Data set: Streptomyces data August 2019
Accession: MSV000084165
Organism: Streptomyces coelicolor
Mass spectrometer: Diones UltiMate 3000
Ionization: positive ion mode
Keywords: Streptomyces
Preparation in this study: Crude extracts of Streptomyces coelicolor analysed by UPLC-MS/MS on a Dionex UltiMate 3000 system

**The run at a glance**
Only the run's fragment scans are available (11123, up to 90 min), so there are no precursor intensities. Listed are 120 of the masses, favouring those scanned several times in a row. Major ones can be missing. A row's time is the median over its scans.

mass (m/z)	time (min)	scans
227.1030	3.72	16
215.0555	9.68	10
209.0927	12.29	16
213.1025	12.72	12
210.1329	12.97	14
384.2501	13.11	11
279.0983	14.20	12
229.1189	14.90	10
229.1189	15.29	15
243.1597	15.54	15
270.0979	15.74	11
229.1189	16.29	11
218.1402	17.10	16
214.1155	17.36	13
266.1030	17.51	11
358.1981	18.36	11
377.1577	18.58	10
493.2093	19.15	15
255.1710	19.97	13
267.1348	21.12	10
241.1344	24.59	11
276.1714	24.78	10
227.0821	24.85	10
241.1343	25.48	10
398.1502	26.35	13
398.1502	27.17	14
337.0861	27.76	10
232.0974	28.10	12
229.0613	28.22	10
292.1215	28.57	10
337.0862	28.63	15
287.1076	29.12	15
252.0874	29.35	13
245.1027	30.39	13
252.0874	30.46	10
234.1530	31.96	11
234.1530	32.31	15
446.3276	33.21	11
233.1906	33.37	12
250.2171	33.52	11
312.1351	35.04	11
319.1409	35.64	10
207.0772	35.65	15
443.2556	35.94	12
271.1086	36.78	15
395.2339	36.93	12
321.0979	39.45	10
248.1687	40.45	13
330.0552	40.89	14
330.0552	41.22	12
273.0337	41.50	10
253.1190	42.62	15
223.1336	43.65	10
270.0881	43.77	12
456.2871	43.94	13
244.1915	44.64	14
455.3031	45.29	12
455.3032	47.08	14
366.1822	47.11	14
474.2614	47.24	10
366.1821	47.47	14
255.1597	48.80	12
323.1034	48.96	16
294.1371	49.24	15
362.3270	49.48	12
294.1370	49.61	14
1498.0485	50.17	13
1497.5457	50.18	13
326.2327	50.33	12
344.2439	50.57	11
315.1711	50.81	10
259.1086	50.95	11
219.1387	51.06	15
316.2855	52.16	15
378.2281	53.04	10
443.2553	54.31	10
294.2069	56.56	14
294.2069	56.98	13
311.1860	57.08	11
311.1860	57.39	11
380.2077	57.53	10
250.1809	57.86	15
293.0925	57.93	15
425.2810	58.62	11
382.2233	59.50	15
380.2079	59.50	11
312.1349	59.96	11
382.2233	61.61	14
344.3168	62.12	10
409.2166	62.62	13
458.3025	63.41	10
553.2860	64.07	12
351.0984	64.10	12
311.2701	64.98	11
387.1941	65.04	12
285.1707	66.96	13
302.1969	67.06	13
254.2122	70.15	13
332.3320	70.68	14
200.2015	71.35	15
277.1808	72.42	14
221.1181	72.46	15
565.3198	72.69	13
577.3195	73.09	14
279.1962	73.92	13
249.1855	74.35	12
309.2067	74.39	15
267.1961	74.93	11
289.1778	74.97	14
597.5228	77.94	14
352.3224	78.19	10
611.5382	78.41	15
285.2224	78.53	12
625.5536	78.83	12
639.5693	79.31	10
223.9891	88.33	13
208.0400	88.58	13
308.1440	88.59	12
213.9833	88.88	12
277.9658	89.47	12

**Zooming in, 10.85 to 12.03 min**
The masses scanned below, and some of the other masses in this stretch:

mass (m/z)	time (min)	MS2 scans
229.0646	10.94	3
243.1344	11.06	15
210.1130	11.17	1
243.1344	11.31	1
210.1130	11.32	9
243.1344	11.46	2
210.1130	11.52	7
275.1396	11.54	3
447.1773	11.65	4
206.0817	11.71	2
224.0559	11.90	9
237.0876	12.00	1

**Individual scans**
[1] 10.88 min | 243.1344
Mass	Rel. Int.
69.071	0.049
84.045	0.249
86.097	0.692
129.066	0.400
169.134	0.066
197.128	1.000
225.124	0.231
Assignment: Ion C11H19N2O4+, likely [M+H]+ of C11H18N2O4; structure open. Estimated probability 0.84. Class: Carboxylic acids and derivatives.
Structure candidates for C11H18N2O4 [M+H]+, most likely first:
  3-(5-butan-2-yl-3,6-dioxopiperazin-2-yl)propanoic acid, CCC(C)C1NC(=O)C(CCC(=O)O)NC1=O: 7%
  PyroglutamylIsoleucine, CCC(C)C(NC(=O)C1CCC(=O)N1)C(=O)O: 6%
  Pyroglutamylleucine, CC(C)CC(NC(=O)C1CCC(=O)N1)C(=O)O: 5%
  other: 82%
Peak formulas, by exact mass:
  69.071: C5H9+
  84.045: C4H6NO+
  86.097: C5H12N+
  129.066: C5H9N2O2+
  169.134: C9H17N2O+
  197.128: C10H17N2O2+
  225.124: C11H17N2O3+

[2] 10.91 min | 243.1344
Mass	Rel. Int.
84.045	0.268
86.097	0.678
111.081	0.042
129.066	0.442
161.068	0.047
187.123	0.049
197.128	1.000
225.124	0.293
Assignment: Ion C11H19N2O4+, likely [M+H]+ of C11H18N2O4; structure open. Estimated probability 0.84.
Structure candidates for C11H18N2O4 [M+H]+, most likely first:
  3-(5-butan-2-yl-3,6-dioxopiperazin-2-yl)propanoic acid, CCC(C)C1NC(=O)C(CCC(=O)O)NC1=O: 7%
  PyroglutamylIsoleucine, CCC(C)C(NC(=O)C1CCC(=O)N1)C(=O)O: 6%
  Pyroglutamylleucine, CC(C)CC(NC(=O)C1CCC(=O)N1)C(=O)O: 5%
  other: 82%
Peak formulas, by exact mass:
  84.045: C4H6NO+
  86.097: C5H12N+
  111.081: C7H11O+
  129.066: C5H9N2O2+
  197.128: C10H17N2O2+
  225.124: C11H17N2O3+

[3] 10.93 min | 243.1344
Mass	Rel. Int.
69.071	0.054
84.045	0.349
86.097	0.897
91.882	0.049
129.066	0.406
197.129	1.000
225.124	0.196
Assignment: Ion C11H19N2O4+, likely [M+H]+ of C11H18N2O4; structure open. Estimated probability 0.84.
Structure candidates for C11H18N2O4 [M+H]+, most likely first:
  3-(5-butan-2-yl-3,6-dioxopiperazin-2-yl)propanoic acid, CCC(C)C1NC(=O)C(CCC(=O)O)NC1=O: 7%
  PyroglutamylIsoleucine, CCC(C)C(NC(=O)C1CCC(=O)N1)C(=O)O: 6%
  Pyroglutamylleucine, CC(C)CC(NC(=O)C1CCC(=O)N1)C(=O)O: 5%
  other: 82%
Peak formulas, by exact mass:
  69.071: C5H9+
  84.045: C4H6NO+
  86.097: C5H12N+
  129.066: C5H9N2O2+
  197.129: C10H17N2O2+
  225.124: C11H17N2O3+

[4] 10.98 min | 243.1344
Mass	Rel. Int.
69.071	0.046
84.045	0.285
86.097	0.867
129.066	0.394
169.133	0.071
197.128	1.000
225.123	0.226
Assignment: Ion C11H19N2O4+, likely [M+H]+ of C11H18N2O4; structure open. Estimated probability 0.84. Class: Carboxylic acids and derivatives.
Structure candidates for C11H18N2O4 [M+H]+, most likely first:
  3-(5-butan-2-yl-3,6-dioxopiperazin-2-yl)propanoic acid, CCC(C)C1NC(=O)C(CCC(=O)O)NC1=O: 7%
  PyroglutamylIsoleucine, CCC(C)C(NC(=O)C1CCC(=O)N1)C(=O)O: 6%
  Pyroglutamylleucine, CC(C)CC(NC(=O)C1CCC(=O)N1)C(=O)O: 5%
  other: 82%
Peak formulas, by exact mass:
  69.071: C5H9+
  84.045: C4H6NO+
  86.097: C5H12N+
  129.066: C5H9N2O2+
  169.133: C9H17N2O+
  197.128: C10H17N2O2+
  225.123: C11H17N2O3+

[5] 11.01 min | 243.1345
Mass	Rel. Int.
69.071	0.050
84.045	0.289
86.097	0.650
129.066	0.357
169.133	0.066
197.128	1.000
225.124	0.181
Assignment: Ion C11H19N2O4+, likely [M+H]+ of C11H18N2O4; structure open. Estimated probability 0.84.
Structure candidates for C11H18N2O4 [M+H]+, most likely first:
  3-(5-butan-2-yl-3,6-dioxopiperazin-2-yl)propanoic acid, CCC(C)C1NC(=O)C(CCC(=O)O)NC1=O: 7%
  PyroglutamylIsoleucine, CCC(C)C(NC(=O)C1CCC(=O)N1)C(=O)O: 6%
  Pyroglutamylleucine, CC(C)CC(NC(=O)C1CCC(=O)N1)C(=O)O: 5%
  other: 82%
Peak formulas, by exact mass:
  69.071: C5H9+
  84.045: C4H6NO+
  86.097: C5H12N+
  129.066: C5H9N2O2+
  169.133: C9H17N2O+
  197.128: C10H17N2O2+
  225.124: C11H17N2O3+

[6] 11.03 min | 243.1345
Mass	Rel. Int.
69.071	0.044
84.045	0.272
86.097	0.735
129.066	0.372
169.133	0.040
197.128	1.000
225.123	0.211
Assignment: Ion C11H19N2O4+, likely [M+H]+ of C11H18N2O4; structure open. Estimated probability 0.84.
Structure candidates for C11H18N2O4 [M+H]+, most likely first:
  3-(5-butan-2-yl-3,6-dioxopiperazin-2-yl)propanoic acid, CCC(C)C1NC(=O)C(CCC(=O)O)NC1=O: 7%
  PyroglutamylIsoleucine, CCC(C)C(NC(=O)C1CCC(=O)N1)C(=O)O: 6%
  Pyroglutamylleucine, CC(C)CC(NC(=O)C1CCC(=O)N1)C(=O)O: 5%
  other: 82%
Peak formulas, by exact mass:
  69.071: C5H9+
  84.045: C4H6NO+
  86.097: C5H12N+
  129.066: C5H9N2O2+
  169.133: C9H17N2O+
  197.128: C10H17N2O2+
  225.123: C11H17N2O3+

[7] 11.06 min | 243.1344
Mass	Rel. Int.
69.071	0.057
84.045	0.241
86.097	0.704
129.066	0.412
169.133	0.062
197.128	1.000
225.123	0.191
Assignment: Ion C11H19N2O4+, likely [M+H]+ of C11H18N2O4; structure open. Estimated probability 0.84.
Structure candidates for C11H18N2O4 [M+H]+, most likely first:
  3-(5-butan-2-yl-3,6-dioxopiperazin-2-yl)propanoic acid, CCC(C)C1NC(=O)C(CCC(=O)O)NC1=O: 7%
  PyroglutamylIsoleucine, CCC(C)C(NC(=O)C1CCC(=O)N1)C(=O)O: 6%
  Pyroglutamylleucine, CC(C)CC(NC(=O)C1CCC(=O)N1)C(=O)O: 5%
  other: 82%
Peak formulas, by exact mass:
  69.071: C5H9+
  84.045: C4H6NO+
  86.097: C5H12N+
  129.066: C5H9N2O2+
  169.133: C9H17N2O+
  197.128: C10H17N2O2+
  225.123: C11H17N2O3+

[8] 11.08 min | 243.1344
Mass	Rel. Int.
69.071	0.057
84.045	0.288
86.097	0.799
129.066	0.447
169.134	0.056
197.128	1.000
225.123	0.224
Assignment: Ion C11H19N2O4+, likely [M+H]+ of C11H18N2O4; structure open. Estimated probability 0.84. Class: Carboxylic acids and derivatives.
Structure candidates for C11H18N2O4 [M+H]+, most likely first:
  3-(5-butan-2-yl-3,6-dioxopiperazin-2-yl)propanoic acid, CCC(C)C1NC(=O)C(CCC(=O)O)NC1=O: 7%
  PyroglutamylIsoleucine, CCC(C)C(NC(=O)C1CCC(=O)N1)C(=O)O: 6%
  Pyroglutamylleucine, CC(C)CC(NC(=O)C1CCC(=O)N1)C(=O)O: 5%
  other: 82%
Peak formulas, by exact mass:
  69.071: C5H9+
  84.045: C4H6NO+
  86.097: C5H12N+
  129.066: C5H9N2O2+
  169.134: C9H17N2O+
  197.128: C10H17N2O2+
  225.123: C11H17N2O3+

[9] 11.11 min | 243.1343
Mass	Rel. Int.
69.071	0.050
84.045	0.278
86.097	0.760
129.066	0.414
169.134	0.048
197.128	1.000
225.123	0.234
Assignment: Ion C11H19N2O4+, likely [M+H]+ of C11H18N2O4; structure open. Estimated probability 0.84.
Structure candidates for C11H18N2O4 [M+H]+, most likely first:
  3-(5-butan-2-yl-3,6-dioxopiperazin-2-yl)propanoic acid, CCC(C)C1NC(=O)C(CCC(=O)O)NC1=O: 7%
  PyroglutamylIsoleucine, CCC(C)C(NC(=O)C1CCC(=O)N1)C(=O)O: 6%
  Pyroglutamylleucine, CC(C)CC(NC(=O)C1CCC(=O)N1)C(=O)O: 5%
  other: 82%
Peak formulas, by exact mass:
  69.071: C5H9+
  84.045: C4H6NO+
  86.097: C5H12N+
  129.066: C5H9N2O2+
  169.134: C9H17N2O+
  197.128: C10H17N2O2+
  225.123: C11H17N2O3+

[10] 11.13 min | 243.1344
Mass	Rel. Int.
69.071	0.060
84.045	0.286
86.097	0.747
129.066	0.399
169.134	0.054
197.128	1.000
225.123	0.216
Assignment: Ion C11H19N2O4+, likely [M+H]+ of C11H18N2O4; structure open. Estimated probability 0.84.
Structure candidates for C11H18N2O4 [M+H]+, most likely first:
  3-(5-butan-2-yl-3,6-dioxopiperazin-2-yl)propanoic acid, CCC(C)C1NC(=O)C(CCC(=O)O)NC1=O: 7%
  PyroglutamylIsoleucine, CCC(C)C(NC(=O)C1CCC(=O)N1)C(=O)O: 6%
  Pyroglutamylleucine, CC(C)CC(NC(=O)C1CCC(=O)N1)C(=O)O: 5%
  other: 82%
Peak formulas, by exact mass:
  69.071: C5H9+
  84.045: C4H6NO+
  86.097: C5H12N+
  129.066: C5H9N2O2+
  169.134: C9H17N2O+
  197.128: C10H17N2O2+
  225.123: C11H17N2O3+

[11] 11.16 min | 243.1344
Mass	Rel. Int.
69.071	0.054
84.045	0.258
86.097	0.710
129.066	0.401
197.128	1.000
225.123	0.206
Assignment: Ion C11H19N2O4+, likely [M+H]+ of C11H18N2O4; structure open. Estimated probability 0.84. Class: Carboxylic acids and derivatives.
Structure candidates for C11H18N2O4 [M+H]+, most likely first:
  3-(5-butan-2-yl-3,6-dioxopiperazin-2-yl)propanoic acid, CCC(C)C1NC(=O)C(CCC(=O)O)NC1=O: 7%
  PyroglutamylIsoleucine, CCC(C)C(NC(=O)C1CCC(=O)N1)C(=O)O: 6%
  Pyroglutamylleucine, CC(C)CC(NC(=O)C1CCC(=O)N1)C(=O)O: 5%
  other: 82%
Peak formulas, by exact mass:
  69.071: C5H9+
  84.045: C4H6NO+
  86.097: C5H12N+
  129.066: C5H9N2O2+
  197.128: C10H17N2O2+
  225.123: C11H17N2O3+

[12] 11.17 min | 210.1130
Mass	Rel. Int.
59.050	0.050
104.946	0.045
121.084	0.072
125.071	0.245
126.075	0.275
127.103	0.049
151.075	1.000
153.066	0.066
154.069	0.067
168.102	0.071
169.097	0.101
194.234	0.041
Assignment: The ion is C11H16NO3+. Estimated probability 0.99.
Peak formulas, by exact mass:
  59.050: C3H7O+
  151.075: C9H11O2+
  168.102: C9H14NO2+

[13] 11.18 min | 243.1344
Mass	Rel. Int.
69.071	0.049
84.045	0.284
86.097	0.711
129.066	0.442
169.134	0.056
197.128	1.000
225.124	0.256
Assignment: Ion C11H19N2O4+, likely [M+H]+ of C11H18N2O4; structure open. Estimated probability 0.84.
Structure candidates for C11H18N2O4 [M+H]+, most likely first:
  3-(5-butan-2-yl-3,6-dioxopiperazin-2-yl)propanoic acid, CCC(C)C1NC(=O)C(CCC(=O)O)NC1=O: 7%
  PyroglutamylIsoleucine, CCC(C)C(NC(=O)C1CCC(=O)N1)C(=O)O: 6%
  Pyroglutamylleucine, CC(C)CC(NC(=O)C1CCC(=O)N1)C(=O)O: 5%
  other: 82%
Peak formulas, by exact mass:
  84.045: C4H6NO+
  86.097: C5H12N+
  129.066: C5H9N2O2+
  169.134: C9H17N2O+
  197.128: C10H17N2O2+
  225.124: C11H17N2O3+

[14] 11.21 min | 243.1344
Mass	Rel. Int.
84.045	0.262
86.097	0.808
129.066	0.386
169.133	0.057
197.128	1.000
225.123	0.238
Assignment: Ion C11H19N2O4+, likely [M+H]+ of C11H18N2O4; structure open. Estimated probability 0.84.
Structure candidates for C11H18N2O4 [M+H]+, most likely first:
  3-(5-butan-2-yl-3,6-dioxopiperazin-2-yl)propanoic acid, CCC(C)C1NC(=O)C(CCC(=O)O)NC1=O: 7%
  PyroglutamylIsoleucine, CCC(C)C(NC(=O)C1CCC(=O)N1)C(=O)O: 6%
  Pyroglutamylleucine, CC(C)CC(NC(=O)C1CCC(=O)N1)C(=O)O: 5%
  other: 82%
Peak formulas, by exact mass:
  84.045: C4H6NO+
  86.097: C5H12N+
  129.066: C5H9N2O2+
  169.133: C9H17N2O+
  197.128: C10H17N2O2+
  225.123: C11H17N2O3+

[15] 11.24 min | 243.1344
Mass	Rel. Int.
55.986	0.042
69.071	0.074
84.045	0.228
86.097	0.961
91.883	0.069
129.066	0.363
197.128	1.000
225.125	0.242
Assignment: Ion C11H19N2O4+, likely [M+H]+ of C11H18N2O4; structure open. Estimated probability 0.84.
Structure candidates for C11H18N2O4 [M+H]+, most likely first:
  3-(5-butan-2-yl-3,6-dioxopiperazin-2-yl)propanoic acid, CCC(C)C1NC(=O)C(CCC(=O)O)NC1=O: 7%
  PyroglutamylIsoleucine, CCC(C)C(NC(=O)C1CCC(=O)N1)C(=O)O: 6%
  Pyroglutamylleucine, CC(C)CC(NC(=O)C1CCC(=O)N1)C(=O)O: 5%
  other: 82%
Peak formulas, by exact mass:
  69.071: C5H9+
  84.045: C4H6NO+
  86.097: C5H12N+
  129.066: C5H9N2O2+
  197.128: C10H17N2O2+

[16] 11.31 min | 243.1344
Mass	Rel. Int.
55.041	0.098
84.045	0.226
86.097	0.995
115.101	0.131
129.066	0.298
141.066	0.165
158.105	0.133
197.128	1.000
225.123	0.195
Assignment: Ion C11H19N2O4+, likely [M+H]+ of C11H18N2O4; structure open. Estimated probability 0.83.
Structure candidates for C11H18N2O4 [M+H]+, most likely first:
  3-(5-butan-2-yl-3,6-dioxopiperazin-2-yl)propanoic acid, CCC(C)C1NC(=O)C(CCC(=O)O)NC1=O: 7%
  PyroglutamylIsoleucine, CCC(C)C(NC(=O)C1CCC(=O)N1)C(=O)O: 6%
  Pyroglutamylleucine, CC(C)CC(NC(=O)C1CCC(=O)N1)C(=O)O: 5%
  other: 82%
Peak formulas, by exact mass:
  84.045: C4H6NO+
  86.097: C5H12N+
  129.066: C5H9N2O2+
  141.066: C6H9N2O2+
  197.128: C10H17N2O2+
  225.123: C11H17N2O3+

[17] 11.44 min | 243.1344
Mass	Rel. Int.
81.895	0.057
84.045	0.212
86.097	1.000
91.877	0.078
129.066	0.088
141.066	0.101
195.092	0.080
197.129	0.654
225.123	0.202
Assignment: Ion C11H19N2O4+, likely [M+H]+ of C11H18N2O4; structure open. Estimated probability 0.83.
Structure candidates for C11H18N2O4 [M+H]+, most likely first:
  3-(5-butan-2-yl-3,6-dioxopiperazin-2-yl)propanoic acid, CCC(C)C1NC(=O)C(CCC(=O)O)NC1=O: 7%
  PyroglutamylIsoleucine, CCC(C)C(NC(=O)C1CCC(=O)N1)C(=O)O: 6%
  Pyroglutamylleucine, CC(C)CC(NC(=O)C1CCC(=O)N1)C(=O)O: 5%
  other: 82%
Peak formulas, by exact mass:
  84.045: C4H6NO+
  86.097: C5H12N+
  129.066: C5H9N2O2+
  141.066: C6H9N2O2+
  197.129: C10H17N2O2+
  225.123: C11H17N2O3+

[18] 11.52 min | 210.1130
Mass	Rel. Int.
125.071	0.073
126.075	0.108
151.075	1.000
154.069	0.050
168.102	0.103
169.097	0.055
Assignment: [M+H]+ of C11H15NO3; probably N-[2-(4-hydroxy-3-methoxyphenyl)ethyl]acetamide, COc1cc(CCNC(C)=O)ccc1O or a near isomer. Estimated probability 0.73.
Structure candidates for C11H15NO3 [M+H]+, most likely first:
  N-[2-(4-hydroxy-3-methoxyphenyl)ethyl]acetamide, COc1cc(CCNC(C)=O)ccc1O: 16%
  N-[2-(3-hydroxy-4-methoxyphenyl)ethyl]acetamide, COc1ccc(CCNC(C)=O)cc1O: 10%
  [4-(2-aminoethyl)-2-methoxyphenyl] acetate, COc1cc(CCN)ccc1OC(C)=O: 4%
  other: 70%
Peak formulas, by exact mass:
  151.075: C9H11O2+
  168.102: C9H14NO2+

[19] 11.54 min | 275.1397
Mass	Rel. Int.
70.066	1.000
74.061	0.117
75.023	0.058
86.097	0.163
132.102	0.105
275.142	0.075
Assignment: Ion C15H19N2O3+, likely [M+H]+ of C15H18N2O3; structure open. Estimated probability 0.86.
Peak formulas, by exact mass:
  70.066: C4H8N+
  86.097: C5H12N+
  132.102: C6H14NO2+
  275.142: precursor

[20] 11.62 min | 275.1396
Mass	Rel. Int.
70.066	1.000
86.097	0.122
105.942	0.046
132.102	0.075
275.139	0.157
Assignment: Ion C15H19N2O3+, likely [M+H]+ of C15H18N2O3; structure open. Estimated probability 0.87.
Peak formulas, by exact mass:
  70.066: C4H8N+
  86.097: C5H12N+
  132.102: C6H14NO2+
  275.139: precursor

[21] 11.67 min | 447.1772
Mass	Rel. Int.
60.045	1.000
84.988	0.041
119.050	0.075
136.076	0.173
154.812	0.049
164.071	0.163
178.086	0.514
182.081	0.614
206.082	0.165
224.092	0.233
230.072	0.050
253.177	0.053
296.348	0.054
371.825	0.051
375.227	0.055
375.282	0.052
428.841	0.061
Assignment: The ion is C22H27N2O8+. Estimated probability 0.91.
Structure candidates for C11H13NO4 [2M+H]+, most likely first:
  3-acetamido-2-hydroxy-3-phenylpropanoic acid, CC(=O)NC(c1ccccc1)C(O)C(=O)O (in silico): 12%
  other: 88%
Peak formulas, by exact mass:
  60.045: C2H6NO+
  119.050: C8H7O+
  136.076: C8H10NO+
  164.071: C9H10NO2+
  178.086: C10H12NO2+
  182.081: C9H12NO3+
  206.082: C11H12NO3+
  224.092: C11H14NO4+

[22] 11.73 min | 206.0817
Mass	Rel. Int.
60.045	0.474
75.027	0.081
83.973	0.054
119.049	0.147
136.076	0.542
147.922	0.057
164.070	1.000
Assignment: The ion is C11H12NO3+. May be an in-source fragment. Estimated probability 1.00.
Peak formulas, by exact mass:
  60.045: C2H6NO+
  119.049: C8H7O+
  136.076: C8H10NO+
  164.070: C9H10NO2+

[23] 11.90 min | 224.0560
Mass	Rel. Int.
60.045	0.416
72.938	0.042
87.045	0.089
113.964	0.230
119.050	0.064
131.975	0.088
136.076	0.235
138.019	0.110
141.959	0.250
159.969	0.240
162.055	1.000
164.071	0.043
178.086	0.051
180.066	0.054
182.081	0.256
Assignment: The ion is C10H10NO5+. Estimated probability 0.93.
Peak formulas, by exact mass:
  60.045: C2H6NO+
  87.045: C4H7O2+
  119.050: C8H7O+
  136.076: C8H10NO+
  138.019: C6H4NO3+
  162.055: C9H8NO2+
  180.066: C9H10NO3+

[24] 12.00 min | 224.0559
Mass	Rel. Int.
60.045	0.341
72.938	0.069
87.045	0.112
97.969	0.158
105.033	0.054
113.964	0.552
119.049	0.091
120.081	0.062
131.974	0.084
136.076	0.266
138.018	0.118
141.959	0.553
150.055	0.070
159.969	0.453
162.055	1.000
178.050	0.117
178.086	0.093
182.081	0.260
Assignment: The ion is C10H10NO5+. Much of the strong signal is not assigned to this ion.

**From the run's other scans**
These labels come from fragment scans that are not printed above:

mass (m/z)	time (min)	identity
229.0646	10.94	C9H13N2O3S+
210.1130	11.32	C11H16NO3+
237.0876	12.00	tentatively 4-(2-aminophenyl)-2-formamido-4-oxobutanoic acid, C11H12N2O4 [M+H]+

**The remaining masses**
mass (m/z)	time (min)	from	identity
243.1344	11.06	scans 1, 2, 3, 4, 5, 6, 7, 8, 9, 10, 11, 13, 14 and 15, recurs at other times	probably C11H18N2O4 [M+H]+ (perhaps background, or a peak's tail)
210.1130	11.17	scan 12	C11H16NO3+
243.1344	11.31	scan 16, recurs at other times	probably C11H18N2O4 [M+H]+ (perhaps background, or a peak's tail)
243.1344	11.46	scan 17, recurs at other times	probably C11H18N2O4 [M+H]+ (perhaps background, or a peak's tail)
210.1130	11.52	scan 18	likely N-[2-(4-hydroxy-3-methoxyphenyl)ethyl]acetamide or an isomer, C11H15NO3 [M+H]+
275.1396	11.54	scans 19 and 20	probably C15H18N2O3 [M+H]+
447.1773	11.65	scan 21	C22H27N2O8+
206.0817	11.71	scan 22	C11H12NO3+
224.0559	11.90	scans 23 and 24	C10H10NO5+